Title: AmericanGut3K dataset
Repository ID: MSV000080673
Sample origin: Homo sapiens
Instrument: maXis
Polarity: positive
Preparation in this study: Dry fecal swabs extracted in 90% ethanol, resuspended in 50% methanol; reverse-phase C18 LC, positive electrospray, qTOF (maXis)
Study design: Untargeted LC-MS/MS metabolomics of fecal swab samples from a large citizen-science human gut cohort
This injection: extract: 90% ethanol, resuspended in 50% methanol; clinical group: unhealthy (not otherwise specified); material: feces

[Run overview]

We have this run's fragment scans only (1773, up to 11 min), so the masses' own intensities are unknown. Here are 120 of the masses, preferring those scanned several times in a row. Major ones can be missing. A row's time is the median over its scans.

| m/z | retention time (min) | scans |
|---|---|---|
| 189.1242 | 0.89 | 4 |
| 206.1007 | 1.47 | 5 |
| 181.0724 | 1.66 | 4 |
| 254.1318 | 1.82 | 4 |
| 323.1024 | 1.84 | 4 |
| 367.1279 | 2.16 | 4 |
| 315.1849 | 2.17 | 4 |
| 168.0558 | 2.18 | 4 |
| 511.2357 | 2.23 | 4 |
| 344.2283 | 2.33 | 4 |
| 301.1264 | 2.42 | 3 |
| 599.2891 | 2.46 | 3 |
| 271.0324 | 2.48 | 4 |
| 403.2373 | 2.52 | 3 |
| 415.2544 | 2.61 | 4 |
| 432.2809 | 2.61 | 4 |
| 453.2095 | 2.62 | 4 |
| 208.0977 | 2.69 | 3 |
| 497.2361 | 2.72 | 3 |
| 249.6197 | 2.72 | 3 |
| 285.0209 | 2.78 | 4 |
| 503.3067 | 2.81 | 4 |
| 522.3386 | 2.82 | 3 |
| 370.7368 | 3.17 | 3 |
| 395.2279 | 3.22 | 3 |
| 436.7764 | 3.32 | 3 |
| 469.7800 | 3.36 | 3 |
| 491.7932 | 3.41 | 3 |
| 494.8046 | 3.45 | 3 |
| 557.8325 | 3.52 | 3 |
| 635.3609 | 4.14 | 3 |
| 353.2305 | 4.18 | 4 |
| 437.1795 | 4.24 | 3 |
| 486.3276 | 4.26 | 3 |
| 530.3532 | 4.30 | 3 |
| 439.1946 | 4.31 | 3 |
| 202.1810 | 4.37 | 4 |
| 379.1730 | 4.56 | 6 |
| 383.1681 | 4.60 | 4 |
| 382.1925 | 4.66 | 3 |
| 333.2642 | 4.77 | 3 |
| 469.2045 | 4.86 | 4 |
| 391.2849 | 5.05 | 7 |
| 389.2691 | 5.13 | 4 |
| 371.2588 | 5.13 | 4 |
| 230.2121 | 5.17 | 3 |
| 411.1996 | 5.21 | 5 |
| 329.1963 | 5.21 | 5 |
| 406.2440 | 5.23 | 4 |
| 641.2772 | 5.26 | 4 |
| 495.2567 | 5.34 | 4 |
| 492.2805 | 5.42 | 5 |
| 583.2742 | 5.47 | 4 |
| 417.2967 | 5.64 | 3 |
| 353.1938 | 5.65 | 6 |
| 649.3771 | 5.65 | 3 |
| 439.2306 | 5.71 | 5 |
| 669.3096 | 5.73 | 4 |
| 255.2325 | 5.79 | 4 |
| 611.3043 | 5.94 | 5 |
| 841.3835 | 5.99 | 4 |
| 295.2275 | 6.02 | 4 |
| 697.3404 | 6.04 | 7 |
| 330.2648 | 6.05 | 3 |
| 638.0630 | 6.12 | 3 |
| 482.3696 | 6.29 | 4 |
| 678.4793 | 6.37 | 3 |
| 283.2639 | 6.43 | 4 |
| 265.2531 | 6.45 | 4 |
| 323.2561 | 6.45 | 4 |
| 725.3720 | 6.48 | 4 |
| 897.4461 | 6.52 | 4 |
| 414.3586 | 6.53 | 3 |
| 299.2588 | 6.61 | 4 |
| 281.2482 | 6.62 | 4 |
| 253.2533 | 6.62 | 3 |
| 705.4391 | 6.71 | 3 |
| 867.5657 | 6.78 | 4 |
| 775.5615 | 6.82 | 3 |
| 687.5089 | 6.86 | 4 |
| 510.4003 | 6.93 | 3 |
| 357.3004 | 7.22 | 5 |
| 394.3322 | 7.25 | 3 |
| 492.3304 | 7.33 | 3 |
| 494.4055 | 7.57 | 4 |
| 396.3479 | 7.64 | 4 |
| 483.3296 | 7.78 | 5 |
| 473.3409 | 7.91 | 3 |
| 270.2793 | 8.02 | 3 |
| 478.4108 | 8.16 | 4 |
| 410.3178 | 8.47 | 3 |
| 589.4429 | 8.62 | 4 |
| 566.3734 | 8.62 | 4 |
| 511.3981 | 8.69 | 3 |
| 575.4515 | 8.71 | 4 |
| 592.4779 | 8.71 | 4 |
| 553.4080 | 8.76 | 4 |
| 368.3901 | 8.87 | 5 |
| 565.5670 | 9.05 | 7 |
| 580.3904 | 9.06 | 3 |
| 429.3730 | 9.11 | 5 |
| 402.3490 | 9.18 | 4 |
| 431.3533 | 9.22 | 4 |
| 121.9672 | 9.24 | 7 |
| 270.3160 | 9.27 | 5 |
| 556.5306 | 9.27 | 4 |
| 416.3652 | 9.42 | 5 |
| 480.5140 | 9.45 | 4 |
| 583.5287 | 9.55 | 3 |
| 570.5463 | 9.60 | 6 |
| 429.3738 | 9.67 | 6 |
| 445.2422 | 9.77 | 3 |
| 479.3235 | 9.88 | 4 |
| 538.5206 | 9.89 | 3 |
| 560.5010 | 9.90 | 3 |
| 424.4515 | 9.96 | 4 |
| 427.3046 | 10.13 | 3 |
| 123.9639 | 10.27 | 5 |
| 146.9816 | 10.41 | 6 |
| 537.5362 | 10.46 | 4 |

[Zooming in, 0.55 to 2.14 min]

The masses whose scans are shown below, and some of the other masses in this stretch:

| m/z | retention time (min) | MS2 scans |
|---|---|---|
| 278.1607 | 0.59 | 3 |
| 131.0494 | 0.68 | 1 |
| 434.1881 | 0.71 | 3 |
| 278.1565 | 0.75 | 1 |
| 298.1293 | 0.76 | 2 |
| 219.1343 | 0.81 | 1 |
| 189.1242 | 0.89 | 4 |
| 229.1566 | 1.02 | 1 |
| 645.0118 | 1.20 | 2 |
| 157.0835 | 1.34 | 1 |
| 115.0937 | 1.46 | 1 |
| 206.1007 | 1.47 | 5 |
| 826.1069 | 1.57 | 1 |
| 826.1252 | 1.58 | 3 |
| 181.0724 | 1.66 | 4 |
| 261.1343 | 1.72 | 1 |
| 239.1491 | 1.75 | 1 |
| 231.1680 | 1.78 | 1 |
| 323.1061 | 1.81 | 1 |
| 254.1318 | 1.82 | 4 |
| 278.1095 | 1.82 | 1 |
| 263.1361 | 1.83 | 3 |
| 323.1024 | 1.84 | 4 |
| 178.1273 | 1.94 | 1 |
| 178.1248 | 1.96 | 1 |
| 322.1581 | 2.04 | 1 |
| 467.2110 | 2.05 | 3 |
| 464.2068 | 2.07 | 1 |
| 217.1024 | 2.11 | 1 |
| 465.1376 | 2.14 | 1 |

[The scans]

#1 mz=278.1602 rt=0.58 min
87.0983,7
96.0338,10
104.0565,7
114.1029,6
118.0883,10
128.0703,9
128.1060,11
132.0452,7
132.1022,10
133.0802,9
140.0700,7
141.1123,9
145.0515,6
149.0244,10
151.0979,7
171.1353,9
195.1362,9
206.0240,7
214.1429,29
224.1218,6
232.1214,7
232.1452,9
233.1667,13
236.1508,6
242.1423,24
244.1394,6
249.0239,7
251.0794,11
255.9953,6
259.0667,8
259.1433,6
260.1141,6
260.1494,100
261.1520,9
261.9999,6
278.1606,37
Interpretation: Ion C12H24NO6+, likely [M+H]+ of C12H23NO6; structure open. This scan alone may not settle the call. Confidence 0.81.
Peaks:
278.1606 precursor
260.1494 C12H22NO5+
236.1508 C10H22NO5+
151.0979 C6H15O4+
149.0244 C8H5O3+
132.1022 C6H14NO2+
132.0452 C8H6NO+
128.0703 C6H10NO2+

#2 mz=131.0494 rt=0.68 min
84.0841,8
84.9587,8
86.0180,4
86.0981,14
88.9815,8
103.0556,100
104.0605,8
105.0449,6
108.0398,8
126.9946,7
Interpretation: Losses from the precursor: CO to 103.0556. Low-mass fragments fit 103.0556 C8H7+.

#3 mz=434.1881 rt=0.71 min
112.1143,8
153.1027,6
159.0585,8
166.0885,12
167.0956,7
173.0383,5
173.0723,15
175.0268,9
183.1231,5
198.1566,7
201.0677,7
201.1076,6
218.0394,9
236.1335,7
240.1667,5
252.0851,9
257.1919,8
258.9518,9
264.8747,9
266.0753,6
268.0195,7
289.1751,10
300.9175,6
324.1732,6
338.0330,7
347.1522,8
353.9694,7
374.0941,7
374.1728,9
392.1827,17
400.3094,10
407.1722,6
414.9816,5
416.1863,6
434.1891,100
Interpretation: Tentative composition C25H28N3O2S+. This scan alone may not settle the call.

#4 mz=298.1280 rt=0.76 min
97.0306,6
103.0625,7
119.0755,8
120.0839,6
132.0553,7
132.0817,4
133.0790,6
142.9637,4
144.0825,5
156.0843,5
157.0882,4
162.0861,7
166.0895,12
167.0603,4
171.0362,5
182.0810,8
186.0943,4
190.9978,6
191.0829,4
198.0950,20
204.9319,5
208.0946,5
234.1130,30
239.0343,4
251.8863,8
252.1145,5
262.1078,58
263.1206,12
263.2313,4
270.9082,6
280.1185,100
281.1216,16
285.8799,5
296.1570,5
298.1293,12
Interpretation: Ion C14H20NO6+, likely [M+H]+ of C14H19NO6; structure open. Confidence 0.81.
Peaks:
298.1293 precursor
280.1185 C14H18NO5+
262.1078 C14H16NO4+
234.1130 C13H16NO3+
182.0810 C9H12NO3+

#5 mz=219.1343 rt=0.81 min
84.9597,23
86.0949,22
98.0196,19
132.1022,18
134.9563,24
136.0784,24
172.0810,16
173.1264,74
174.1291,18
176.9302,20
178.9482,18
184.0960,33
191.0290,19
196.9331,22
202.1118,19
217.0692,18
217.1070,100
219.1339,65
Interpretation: Tentative composition C9H19N2O4+.

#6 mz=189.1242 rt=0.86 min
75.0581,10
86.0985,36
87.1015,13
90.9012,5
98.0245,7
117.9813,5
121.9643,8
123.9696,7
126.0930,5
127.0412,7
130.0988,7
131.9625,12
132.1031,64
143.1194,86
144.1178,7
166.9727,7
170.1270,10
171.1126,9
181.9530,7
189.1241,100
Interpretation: Ion C8H17N2O3+, likely [M+H]+ of C8H16N2O3; structure open. Confidence 0.93. Likely class: Carboxylic acids and derivatives. This scan alone may not settle the call.
Candidates for C8H16N2O3 [M+H]+, with the chance of each:
Gly-Ile, CCC(C)C(NC(=O)CN)C(=O)O: 0.15
not listed: 0.85
Peaks:
189.1241 precursor
171.1126 C8H15N2O2+
143.1194 C7H15N2O+
132.1031 C6H14NO2+
98.0245 C4H4NO2+

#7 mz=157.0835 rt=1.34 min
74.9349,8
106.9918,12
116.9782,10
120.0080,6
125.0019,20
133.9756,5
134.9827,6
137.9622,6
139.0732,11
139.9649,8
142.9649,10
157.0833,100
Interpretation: Tentative composition C6H14NaO3+. This spectrum alone may not be enough to confirm it.

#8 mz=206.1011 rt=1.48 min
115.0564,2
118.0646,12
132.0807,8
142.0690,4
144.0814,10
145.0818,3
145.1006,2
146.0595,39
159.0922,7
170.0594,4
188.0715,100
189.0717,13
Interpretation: Low-mass fragments fit 144.0814 C10H10N+, 132.0807 C9H10N+.

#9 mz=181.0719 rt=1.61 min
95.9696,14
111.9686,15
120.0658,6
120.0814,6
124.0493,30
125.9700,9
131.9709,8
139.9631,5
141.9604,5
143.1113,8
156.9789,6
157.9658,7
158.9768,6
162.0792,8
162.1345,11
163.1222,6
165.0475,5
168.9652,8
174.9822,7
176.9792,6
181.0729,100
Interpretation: Composition C7H9N4O2+; not identified further. This scan alone may not settle the call.

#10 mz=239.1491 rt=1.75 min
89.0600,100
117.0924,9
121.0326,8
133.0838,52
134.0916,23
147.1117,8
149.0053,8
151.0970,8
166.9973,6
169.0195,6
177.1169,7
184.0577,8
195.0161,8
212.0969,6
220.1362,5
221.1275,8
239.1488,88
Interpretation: [M+H]+ of C10H22O6; a weak lead is pentaethylene glycol, OCCOCCOCCOCCOCCO or something close to it. Confidence 0.63.
Candidates for C10H22O6 [M+H]+, with the chance of each:
pentaethylene glycol, OCCOCCOCCOCCOCCO: 0.44
not listed: 0.56
Peaks:
239.1488 precursor
151.0970 C6H15O4+
117.0924 C6H13O2+
89.0600 C4H9O2+

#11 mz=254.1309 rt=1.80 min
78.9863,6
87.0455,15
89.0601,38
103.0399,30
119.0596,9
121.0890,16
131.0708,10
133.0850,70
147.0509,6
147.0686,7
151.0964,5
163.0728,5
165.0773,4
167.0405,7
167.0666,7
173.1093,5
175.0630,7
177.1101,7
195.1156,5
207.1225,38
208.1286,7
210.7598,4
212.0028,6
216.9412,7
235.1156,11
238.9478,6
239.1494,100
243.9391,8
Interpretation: Not annotated.

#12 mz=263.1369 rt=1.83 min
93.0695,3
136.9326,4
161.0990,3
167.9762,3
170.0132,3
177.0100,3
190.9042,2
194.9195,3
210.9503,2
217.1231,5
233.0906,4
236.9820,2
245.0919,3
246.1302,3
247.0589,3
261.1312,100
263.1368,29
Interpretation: Tentative composition C12H20N2NaO3+. This ion alone may not settle the call.

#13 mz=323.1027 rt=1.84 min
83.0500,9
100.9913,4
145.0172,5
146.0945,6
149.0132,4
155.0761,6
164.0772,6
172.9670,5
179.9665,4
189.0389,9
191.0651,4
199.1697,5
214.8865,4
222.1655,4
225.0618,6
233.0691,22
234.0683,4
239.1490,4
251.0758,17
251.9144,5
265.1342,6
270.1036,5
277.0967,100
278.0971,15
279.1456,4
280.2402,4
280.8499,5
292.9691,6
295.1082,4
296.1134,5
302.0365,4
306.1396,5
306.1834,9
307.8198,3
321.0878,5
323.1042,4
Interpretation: Tentative composition C18H15N2O4+. Confidence 0.59.
Peaks:
323.1042 precursor
277.0967 C17H13N2O2+
233.0691 C12H11NO4+•
83.0500 C5H7O+

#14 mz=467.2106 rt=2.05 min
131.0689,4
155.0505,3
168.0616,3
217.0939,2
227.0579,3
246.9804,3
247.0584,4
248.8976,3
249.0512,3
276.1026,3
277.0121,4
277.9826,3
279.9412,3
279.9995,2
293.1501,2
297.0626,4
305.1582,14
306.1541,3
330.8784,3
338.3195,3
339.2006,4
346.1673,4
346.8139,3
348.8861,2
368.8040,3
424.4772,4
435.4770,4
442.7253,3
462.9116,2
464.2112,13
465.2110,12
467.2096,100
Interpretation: Tentative composition C18H36NaO12+. This ion alone may not settle the call.

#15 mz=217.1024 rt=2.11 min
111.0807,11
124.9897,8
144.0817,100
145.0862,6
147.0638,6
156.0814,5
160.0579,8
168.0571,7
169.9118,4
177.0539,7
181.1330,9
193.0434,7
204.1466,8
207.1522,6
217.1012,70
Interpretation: Unassigned.

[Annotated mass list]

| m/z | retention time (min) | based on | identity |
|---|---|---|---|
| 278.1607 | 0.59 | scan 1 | probably C12H23NO6 [M+H]+ |
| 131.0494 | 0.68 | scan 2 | unknown |
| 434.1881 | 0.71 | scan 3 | tentatively C25H28N3O2S+ |
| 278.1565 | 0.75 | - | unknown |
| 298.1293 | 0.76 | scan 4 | probably C14H19NO6 [M+H]+ |
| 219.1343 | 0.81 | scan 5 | tentatively C9H19N2O4+ |
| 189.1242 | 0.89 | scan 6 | probably C8H16N2O3 [M+H]+ |
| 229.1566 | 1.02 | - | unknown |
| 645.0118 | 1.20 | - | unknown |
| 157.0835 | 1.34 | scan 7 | tentatively C6H14NaO3+ |
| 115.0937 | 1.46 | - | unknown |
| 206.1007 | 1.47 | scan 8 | unknown |
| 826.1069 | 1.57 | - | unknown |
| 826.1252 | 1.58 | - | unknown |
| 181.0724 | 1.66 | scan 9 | probably C7H9N4O2+ |
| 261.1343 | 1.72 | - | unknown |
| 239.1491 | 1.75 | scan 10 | tentatively pentaethylene glycol or an isomer, C10H22O6 [M+H]+, usually a lab contaminant |
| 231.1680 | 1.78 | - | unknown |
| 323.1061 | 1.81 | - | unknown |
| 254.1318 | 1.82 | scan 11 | unknown |
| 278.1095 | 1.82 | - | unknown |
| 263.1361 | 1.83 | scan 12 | tentatively C12H20N2NaO3+ |
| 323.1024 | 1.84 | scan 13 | tentatively C18H15N2O4+ |
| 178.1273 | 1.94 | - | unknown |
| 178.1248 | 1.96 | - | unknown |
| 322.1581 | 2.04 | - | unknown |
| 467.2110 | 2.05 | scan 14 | tentatively C18H36NaO12+ |
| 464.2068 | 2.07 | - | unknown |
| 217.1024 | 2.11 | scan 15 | unknown |
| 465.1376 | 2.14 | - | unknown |